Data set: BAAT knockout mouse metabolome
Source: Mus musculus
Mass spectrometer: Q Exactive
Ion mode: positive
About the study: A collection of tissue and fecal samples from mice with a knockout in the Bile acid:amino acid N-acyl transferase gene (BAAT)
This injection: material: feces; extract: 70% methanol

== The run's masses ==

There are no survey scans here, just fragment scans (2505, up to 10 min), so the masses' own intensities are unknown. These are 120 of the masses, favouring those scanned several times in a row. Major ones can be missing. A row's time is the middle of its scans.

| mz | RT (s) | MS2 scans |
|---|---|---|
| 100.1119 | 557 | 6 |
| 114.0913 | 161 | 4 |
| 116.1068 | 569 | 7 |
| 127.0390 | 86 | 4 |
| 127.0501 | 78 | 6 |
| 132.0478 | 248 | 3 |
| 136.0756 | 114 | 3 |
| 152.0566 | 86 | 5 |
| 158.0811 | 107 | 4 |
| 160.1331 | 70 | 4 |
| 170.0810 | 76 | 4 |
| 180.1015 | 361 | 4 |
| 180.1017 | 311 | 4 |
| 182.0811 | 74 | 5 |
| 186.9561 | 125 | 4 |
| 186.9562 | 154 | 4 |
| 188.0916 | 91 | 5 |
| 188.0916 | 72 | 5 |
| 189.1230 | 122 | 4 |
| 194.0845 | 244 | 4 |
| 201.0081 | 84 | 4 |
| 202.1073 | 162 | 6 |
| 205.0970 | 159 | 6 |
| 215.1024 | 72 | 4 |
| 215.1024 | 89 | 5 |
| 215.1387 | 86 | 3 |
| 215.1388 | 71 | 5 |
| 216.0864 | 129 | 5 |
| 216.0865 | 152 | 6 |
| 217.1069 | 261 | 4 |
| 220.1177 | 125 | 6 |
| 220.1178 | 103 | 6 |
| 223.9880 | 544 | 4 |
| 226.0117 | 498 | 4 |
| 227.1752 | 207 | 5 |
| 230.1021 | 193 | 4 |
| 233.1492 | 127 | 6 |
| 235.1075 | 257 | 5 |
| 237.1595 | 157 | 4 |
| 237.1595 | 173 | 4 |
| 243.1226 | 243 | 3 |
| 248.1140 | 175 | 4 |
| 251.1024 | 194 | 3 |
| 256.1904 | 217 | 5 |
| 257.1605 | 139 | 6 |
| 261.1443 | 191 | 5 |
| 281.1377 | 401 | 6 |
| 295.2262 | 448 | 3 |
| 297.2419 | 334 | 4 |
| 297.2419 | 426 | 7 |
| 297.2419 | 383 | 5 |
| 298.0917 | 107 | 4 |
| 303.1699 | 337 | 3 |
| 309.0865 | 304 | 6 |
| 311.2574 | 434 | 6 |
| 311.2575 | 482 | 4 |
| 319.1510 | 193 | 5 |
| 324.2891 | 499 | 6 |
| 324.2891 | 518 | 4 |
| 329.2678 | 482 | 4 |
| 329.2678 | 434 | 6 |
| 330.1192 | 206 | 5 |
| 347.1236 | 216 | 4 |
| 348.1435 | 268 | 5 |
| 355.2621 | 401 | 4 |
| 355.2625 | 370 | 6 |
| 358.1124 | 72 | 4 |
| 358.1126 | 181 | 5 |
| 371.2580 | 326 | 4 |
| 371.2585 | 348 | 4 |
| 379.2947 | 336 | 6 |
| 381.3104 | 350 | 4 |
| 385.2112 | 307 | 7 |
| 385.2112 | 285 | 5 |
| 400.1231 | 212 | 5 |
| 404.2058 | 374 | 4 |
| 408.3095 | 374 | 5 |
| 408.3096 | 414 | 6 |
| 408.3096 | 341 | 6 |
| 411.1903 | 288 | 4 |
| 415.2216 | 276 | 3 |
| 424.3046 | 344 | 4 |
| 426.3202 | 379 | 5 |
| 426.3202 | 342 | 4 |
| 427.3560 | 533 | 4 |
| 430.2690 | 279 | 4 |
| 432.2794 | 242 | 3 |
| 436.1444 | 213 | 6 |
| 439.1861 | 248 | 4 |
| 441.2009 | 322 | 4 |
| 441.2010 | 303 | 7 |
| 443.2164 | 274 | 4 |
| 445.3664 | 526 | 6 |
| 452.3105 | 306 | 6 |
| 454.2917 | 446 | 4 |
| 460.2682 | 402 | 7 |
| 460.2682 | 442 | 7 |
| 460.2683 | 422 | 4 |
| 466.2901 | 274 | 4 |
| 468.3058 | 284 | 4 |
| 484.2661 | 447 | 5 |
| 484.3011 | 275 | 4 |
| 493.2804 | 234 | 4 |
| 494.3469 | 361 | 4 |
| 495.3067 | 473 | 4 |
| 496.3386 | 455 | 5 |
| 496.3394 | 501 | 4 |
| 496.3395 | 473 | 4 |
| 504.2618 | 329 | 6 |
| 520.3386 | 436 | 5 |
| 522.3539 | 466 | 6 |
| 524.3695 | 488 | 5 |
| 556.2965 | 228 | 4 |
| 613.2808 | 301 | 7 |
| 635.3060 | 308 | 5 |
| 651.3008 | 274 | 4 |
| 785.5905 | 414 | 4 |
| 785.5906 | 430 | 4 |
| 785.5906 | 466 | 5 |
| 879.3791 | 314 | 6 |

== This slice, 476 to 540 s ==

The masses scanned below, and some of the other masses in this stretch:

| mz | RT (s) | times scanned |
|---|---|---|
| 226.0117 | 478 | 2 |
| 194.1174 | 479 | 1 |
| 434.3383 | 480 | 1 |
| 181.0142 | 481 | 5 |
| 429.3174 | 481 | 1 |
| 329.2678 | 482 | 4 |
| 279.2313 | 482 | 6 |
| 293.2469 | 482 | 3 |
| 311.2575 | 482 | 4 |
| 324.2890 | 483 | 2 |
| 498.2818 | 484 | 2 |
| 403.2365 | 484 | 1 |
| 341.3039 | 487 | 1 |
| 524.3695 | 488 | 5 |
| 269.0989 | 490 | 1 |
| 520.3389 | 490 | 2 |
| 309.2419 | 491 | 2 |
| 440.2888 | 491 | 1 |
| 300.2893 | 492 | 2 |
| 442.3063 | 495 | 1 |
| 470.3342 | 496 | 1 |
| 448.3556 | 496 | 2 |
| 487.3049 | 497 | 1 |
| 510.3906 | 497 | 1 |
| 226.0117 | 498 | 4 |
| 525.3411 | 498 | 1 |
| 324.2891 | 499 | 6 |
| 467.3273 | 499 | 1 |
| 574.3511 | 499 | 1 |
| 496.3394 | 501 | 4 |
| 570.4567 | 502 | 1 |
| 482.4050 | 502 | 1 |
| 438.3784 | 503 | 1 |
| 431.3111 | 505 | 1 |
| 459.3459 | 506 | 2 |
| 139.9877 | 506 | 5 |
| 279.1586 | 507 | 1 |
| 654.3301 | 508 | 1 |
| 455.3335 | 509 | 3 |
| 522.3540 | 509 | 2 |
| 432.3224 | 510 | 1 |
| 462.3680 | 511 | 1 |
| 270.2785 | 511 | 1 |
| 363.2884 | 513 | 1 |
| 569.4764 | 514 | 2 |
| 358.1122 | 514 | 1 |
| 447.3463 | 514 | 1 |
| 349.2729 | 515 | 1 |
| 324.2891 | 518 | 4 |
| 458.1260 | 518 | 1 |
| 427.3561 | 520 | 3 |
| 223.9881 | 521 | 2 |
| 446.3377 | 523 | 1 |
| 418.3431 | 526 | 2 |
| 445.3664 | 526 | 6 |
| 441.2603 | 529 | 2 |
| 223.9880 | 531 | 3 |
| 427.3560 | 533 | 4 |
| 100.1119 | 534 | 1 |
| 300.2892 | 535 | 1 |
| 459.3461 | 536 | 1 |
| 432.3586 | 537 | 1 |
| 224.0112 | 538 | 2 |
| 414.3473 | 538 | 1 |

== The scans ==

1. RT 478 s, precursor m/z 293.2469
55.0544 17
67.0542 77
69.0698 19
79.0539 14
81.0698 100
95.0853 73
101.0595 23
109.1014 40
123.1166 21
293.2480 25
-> A weak lead: FA 18:3 methyl ester, C19H32O2, [M+H]+. Estimated probability 0.57.

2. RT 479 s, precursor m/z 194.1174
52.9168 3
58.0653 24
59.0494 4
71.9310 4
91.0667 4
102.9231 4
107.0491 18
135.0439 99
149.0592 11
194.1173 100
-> Neutral losses: C2H7N to 149.0592, C3H9N to 135.0439. [M]+ of C11H16NO2; best candidate, uncertain: (4-carboxyphenyl)methyl-trimethylazanium, C[N+](C)(C)Cc1ccc(C(=O)O)cc1. Estimated probability 0.56.
Candidates for C11H16NO2 [M]+, with the chance of each:
(4-carboxyphenyl)methyl-trimethylazanium, C[N+](C)(C)Cc1ccc(C(=O)O)cc1 (0.56)
(3-carboxyphenyl)methyl-trimethylazanium, C[N+](C)(C)Cc1cccc(C(=O)O)c1 (0.06)
other (0.38)

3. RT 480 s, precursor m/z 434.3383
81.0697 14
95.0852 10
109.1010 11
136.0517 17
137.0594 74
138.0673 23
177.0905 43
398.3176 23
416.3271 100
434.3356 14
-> Neutral losses: H2O to 416.3271, 2 H2O to 398.3176. Small ions: 109.1010 C8H13+, 95.0852 C7H11+, 81.0697 C6H9+. Formula candidates: C23H49NO4P+, score 0.40; C25H44N3O3+, score 0.14. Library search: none.

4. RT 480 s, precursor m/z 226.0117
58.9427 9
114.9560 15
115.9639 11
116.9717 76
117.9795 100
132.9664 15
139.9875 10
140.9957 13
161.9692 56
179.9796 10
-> Likely inorganic or metal-containing ion. Estimated probability 0.80.

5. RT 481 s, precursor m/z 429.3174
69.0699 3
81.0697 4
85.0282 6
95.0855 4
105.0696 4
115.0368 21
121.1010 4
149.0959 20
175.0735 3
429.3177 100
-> Tentative composition C22H46NaO6+. Estimated probability 0.74.

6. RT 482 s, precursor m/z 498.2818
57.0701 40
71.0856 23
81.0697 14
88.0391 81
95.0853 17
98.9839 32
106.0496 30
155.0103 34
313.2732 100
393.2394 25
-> A weak lead: LPS 16:0, C22H44NO9P, [M+H]+. Estimated probability 0.61.

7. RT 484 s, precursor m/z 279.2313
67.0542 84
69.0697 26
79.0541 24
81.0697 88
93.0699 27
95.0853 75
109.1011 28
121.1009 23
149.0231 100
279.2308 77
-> Ion formula C18H31O2+; adduct and structure open. Estimated probability 1.00.

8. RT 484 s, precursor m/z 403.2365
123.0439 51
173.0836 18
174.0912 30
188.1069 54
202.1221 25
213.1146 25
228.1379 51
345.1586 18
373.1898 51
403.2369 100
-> Small ions: 123.0439 C7H7O2+. Formula candidates: C26H31N2O2+, score 0.50; C18H35N4O4S+, score 0.09. If right, neutral C26H30N2O2, [M+H]+. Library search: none.

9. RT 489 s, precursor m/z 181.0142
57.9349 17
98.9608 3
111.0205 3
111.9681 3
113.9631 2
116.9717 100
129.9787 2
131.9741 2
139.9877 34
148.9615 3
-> Likely inorganic or metal-containing ion. Estimated probability 0.80.

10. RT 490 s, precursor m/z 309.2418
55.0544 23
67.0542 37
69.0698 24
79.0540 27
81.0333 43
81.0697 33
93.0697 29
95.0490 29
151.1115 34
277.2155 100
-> Neutral losses: CH4O to 277.2155. A weak lead: FA 18:3;O methyl ester, C19H32O3, [M+H]+. Estimated probability 0.63.

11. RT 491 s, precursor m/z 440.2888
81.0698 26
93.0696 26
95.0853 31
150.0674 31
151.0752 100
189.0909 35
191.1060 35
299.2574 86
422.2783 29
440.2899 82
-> Neutral losses: H2O to 422.2783. Small ions: 95.0853 C7H11+, 93.0696 C7H9+, 81.0698 C6H9+. Formula candidates: C26H38N3O3+, score 0.77. If right, neutral C26H37N3O3, [M+H]+. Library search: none.

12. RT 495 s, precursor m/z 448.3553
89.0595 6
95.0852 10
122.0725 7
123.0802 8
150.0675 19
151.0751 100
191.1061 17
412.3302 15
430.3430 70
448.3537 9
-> Small ions: 123.0802 C8H11O+, 95.0852 C7H11+, 89.0595 C4H9O2+. No formula scored well. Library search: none.

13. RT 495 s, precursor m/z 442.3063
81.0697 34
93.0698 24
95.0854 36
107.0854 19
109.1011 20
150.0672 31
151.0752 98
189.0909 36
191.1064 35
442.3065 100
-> Small ions: 109.1011 C8H13+, 107.0854 C8H11+, 95.0854 C7H11+, 93.0698 C7H9+, 81.0697 C6H9+. Formula candidates: C26H40N3O3+, score 0.80. If right, neutral C26H39N3O3, [M+H]+. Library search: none.

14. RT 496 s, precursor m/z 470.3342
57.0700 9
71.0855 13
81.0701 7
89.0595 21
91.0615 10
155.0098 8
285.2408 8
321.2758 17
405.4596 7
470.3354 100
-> Tentative composition C26H45N3NaO3+. Estimated probability 0.66.
Candidates for C26H45N3O3 [M+Na]+, with the chance of each:
[3-(dimethylcarbamoylamino)phenyl] N,N-dioctylcarbamate, CCCCCCCCN(CCCCCCCC)C(=O)Oc1cccc(NC(=O)N(C)C)c1 (0.16)
other (0.84)

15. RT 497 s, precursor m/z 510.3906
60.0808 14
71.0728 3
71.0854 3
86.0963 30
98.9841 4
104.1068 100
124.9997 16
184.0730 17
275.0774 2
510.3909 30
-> Likely formula C26H56NO6P ([M+H]+, ion C26H57NO6P+). Estimated probability 0.91.

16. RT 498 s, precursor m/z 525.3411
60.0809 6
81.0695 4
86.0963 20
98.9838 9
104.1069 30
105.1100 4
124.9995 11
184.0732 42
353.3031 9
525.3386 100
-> Small ions: 104.1069 C5H14NO+, 86.0963 C5H12N+, 81.0695 C6H9+, 60.0809 C3H10N+. No formula scored well. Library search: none.

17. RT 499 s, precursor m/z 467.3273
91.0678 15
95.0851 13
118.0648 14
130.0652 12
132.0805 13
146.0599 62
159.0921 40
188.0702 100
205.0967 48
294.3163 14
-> A weak lead: FA 18:2 amide of tryptophan, C29H42N2O3, [M+H]+. Estimated probability 0.66.

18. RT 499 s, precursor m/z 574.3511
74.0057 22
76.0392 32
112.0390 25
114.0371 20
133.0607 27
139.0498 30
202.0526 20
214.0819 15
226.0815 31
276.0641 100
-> Small ions: 139.0498 C6H7N2O2+, 112.0390 C5H6NO2+, 76.0392 C2H6NO2+. No formula scored well. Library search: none.

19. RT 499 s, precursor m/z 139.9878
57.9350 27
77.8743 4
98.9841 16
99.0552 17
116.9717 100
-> Likely inorganic or metal-containing ion. Estimated probability 0.80.

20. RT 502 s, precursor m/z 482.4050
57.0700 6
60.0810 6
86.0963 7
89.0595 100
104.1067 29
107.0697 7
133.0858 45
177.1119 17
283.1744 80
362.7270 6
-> Tentative composition C25H56NO7+. Estimated probability 0.76.

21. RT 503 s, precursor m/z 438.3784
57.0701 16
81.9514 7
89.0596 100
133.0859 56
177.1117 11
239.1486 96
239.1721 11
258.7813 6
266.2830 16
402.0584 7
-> Likely formula C23H48O6 ([M+NH4]+, ion C23H52NO6+). Estimated probability 0.87. Class: Organooxygen compounds.
Candidates for C23H48O6 [M+NH4]+, with the chance of each:
2-[2-[2-[2-(2-tridecoxyethoxy)ethoxy]ethoxy]ethoxy]ethanol, CCCCCCCCCCCCCOCCOCCOCCOCCOCCO (0.13)
CCCCCCCCCCCC(C)OCCOCCOCCOCCOCCO (in silico) (0.08)
CCCCCCCC(CCCCC)OCCOCCOCCOCCOCCO (0.03)
other (0.76)

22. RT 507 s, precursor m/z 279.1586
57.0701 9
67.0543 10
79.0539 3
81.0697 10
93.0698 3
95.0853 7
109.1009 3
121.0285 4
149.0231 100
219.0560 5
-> [M+H]+ of C16H22O4; a weak lead is Dibutyl phthalate, CCCCOC(=O)c1ccccc1C(=O)OCCCC or something close to it. Estimated probability 0.65.

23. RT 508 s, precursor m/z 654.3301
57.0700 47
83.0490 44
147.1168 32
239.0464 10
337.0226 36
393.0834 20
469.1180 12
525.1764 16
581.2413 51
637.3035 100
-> Neutral losses: NH3 to 637.3035. [M+NH4]+ of C33H50O8P2; best candidate, uncertain: CC(C)(C)c1ccc(OP2(=O)OCC3(CO2)COP(=O)(Oc2ccc(C(C)(C)C)cc2C(C)(C)C)OC3)c(C(C)(C)C)c1. Estimated probability 0.51.
Candidates for C33H50O8P2 [M+NH4]+, with the chance of each:
CC(C)(C)c1ccc(OP2(=O)OCC3(CO2)COP(=O)(Oc2ccc(C(C)(C)C)cc2C(C)(C)C)OC3)c(C(C)(C)C)c1 (0.51)
other (0.49)

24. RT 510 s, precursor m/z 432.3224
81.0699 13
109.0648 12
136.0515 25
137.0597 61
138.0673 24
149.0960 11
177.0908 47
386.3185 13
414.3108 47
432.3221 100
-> Neutral losses: H2O to 414.3108. Small ions: 149.0960 C10H13O+, 137.0597 C8H9O2+, 109.0648 C7H9O+, 81.0699 C6H9+. Formula candidates: C23H47NO4P+, score 0.50; C25H42N3O3+, score 0.48. If right, neutral C23H46NO4P, [M+H]+. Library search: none.

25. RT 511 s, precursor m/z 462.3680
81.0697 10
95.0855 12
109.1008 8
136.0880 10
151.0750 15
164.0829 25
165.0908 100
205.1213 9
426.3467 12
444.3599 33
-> Neutral losses: 2 H2O to 426.3467. Small ions: 109.1008 C8H13+, 95.0855 C7H11+, 81.0697 C6H9+. Formula candidates: C25H53NO4P+, score 0.11. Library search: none.

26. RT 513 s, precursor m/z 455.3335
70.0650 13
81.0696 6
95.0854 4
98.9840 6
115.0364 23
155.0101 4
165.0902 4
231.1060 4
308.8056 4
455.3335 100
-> Small ions: 95.0854 C7H11+, 81.0696 C6H9+, 70.0650 C4H8N+. No formula scored well. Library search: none.

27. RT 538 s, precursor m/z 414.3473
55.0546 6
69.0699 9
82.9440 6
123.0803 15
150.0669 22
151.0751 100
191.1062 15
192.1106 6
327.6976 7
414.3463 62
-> Small ions: 123.0803 C8H11O+, 69.0699 C5H9+, 55.0546 C4H7+. No formula scored well. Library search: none.

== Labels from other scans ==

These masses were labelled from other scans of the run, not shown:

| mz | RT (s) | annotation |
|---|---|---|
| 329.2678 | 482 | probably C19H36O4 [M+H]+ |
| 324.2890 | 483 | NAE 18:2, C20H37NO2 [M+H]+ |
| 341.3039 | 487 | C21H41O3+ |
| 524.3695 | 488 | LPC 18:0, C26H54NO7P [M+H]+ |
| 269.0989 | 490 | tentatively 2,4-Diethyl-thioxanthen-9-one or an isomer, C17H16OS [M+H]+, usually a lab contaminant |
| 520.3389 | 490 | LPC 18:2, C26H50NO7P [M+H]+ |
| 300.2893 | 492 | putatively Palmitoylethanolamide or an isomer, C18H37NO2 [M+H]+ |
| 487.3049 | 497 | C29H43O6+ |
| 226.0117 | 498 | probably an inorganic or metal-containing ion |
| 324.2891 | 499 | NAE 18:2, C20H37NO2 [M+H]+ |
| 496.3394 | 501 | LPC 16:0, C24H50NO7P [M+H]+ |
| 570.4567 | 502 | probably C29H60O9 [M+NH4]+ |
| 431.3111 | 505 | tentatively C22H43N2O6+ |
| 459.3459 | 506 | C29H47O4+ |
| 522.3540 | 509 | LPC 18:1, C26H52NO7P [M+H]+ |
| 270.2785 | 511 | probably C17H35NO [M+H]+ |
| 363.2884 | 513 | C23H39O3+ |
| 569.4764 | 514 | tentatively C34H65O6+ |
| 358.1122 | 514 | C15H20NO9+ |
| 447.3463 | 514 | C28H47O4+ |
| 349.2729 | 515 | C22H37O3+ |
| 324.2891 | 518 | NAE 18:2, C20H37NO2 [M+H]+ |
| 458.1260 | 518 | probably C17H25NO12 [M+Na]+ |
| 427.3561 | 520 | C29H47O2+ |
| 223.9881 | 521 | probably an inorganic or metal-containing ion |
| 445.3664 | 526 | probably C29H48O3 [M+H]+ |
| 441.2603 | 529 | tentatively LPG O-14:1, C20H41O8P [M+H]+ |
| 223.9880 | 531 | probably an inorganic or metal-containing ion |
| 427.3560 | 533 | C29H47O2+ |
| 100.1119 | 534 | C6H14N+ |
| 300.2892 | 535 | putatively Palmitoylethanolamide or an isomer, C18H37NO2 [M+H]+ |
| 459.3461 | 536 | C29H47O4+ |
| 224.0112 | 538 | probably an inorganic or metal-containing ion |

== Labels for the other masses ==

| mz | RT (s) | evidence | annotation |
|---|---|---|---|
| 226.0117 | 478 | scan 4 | probably an inorganic or metal-containing ion |
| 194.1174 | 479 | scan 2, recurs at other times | tentatively (4-carboxyphenyl)methyl-trimethylazanium, C11H16NO2 [M]+, usually a lab contaminant (perhaps background, or a peak's tail) |
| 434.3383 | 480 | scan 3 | unknown |
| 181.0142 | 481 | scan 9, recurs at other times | probably an inorganic or metal-containing ion (perhaps background, or a peak's tail) |
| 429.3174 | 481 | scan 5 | tentatively C22H46NaO6+ |
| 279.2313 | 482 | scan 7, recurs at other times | C18H31O2+ (perhaps background, or a peak's tail) |
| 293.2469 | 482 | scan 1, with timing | tentatively FA 18:3 methyl ester, C19H32O2 [M+H]+, though it may just be [M+H-2H2O]+ of the molecule that gives 329.2678 (C19H36O4) |
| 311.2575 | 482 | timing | probably [M+H-H2O]+ of the molecule that gives 329.2678 (C19H36O4) |
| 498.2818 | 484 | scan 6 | tentatively LPS 16:0, C22H44NO9P [M+H]+ |
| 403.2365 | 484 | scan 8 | unknown |
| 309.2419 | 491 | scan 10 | tentatively FA 18:3;O methyl ester, C19H32O3 [M+H]+ |
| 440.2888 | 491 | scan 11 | unknown |
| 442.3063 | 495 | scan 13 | unknown |
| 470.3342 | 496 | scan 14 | tentatively C26H45N3NaO3+ |
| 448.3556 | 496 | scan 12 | unknown |
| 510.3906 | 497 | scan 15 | probably C26H56NO6P [M+H]+ |
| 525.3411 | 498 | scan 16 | unknown |
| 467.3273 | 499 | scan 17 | tentatively FA 18:2 amide of tryptophan, C29H42N2O3 [M+H]+ |
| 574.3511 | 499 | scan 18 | unknown |
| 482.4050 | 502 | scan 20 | tentatively C25H56NO7+ |
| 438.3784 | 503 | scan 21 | probably C23H48O6 [M+NH4]+ |
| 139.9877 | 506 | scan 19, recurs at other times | probably an inorganic or metal-containing ion (perhaps background, or a peak's tail) |
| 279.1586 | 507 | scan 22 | tentatively Dibutyl phthalate or an isomer, C16H22O4 [M+H]+, usually a lab contaminant |
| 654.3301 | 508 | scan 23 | tentatively CC(C)(C)c1ccc(OP2(=O)OCC3(CO2)COP(=O)(Oc2ccc(C(C)(C)C)cc2C(C)(C)C)OC3)c(C(C)(C)C)c1, C33H50O8P2 [M+NH4]+, usually a lab contaminant |
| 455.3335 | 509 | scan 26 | unknown |
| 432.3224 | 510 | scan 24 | unknown |
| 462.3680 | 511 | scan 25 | unknown |
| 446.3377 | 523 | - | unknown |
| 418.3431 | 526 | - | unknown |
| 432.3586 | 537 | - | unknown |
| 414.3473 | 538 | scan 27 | unknown |

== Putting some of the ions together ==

- At 482 s, 2 masses probably come from one molecule, C19H36O4: 329.2678 [M+H]+ and 311.2575 [M+H-H2O]+.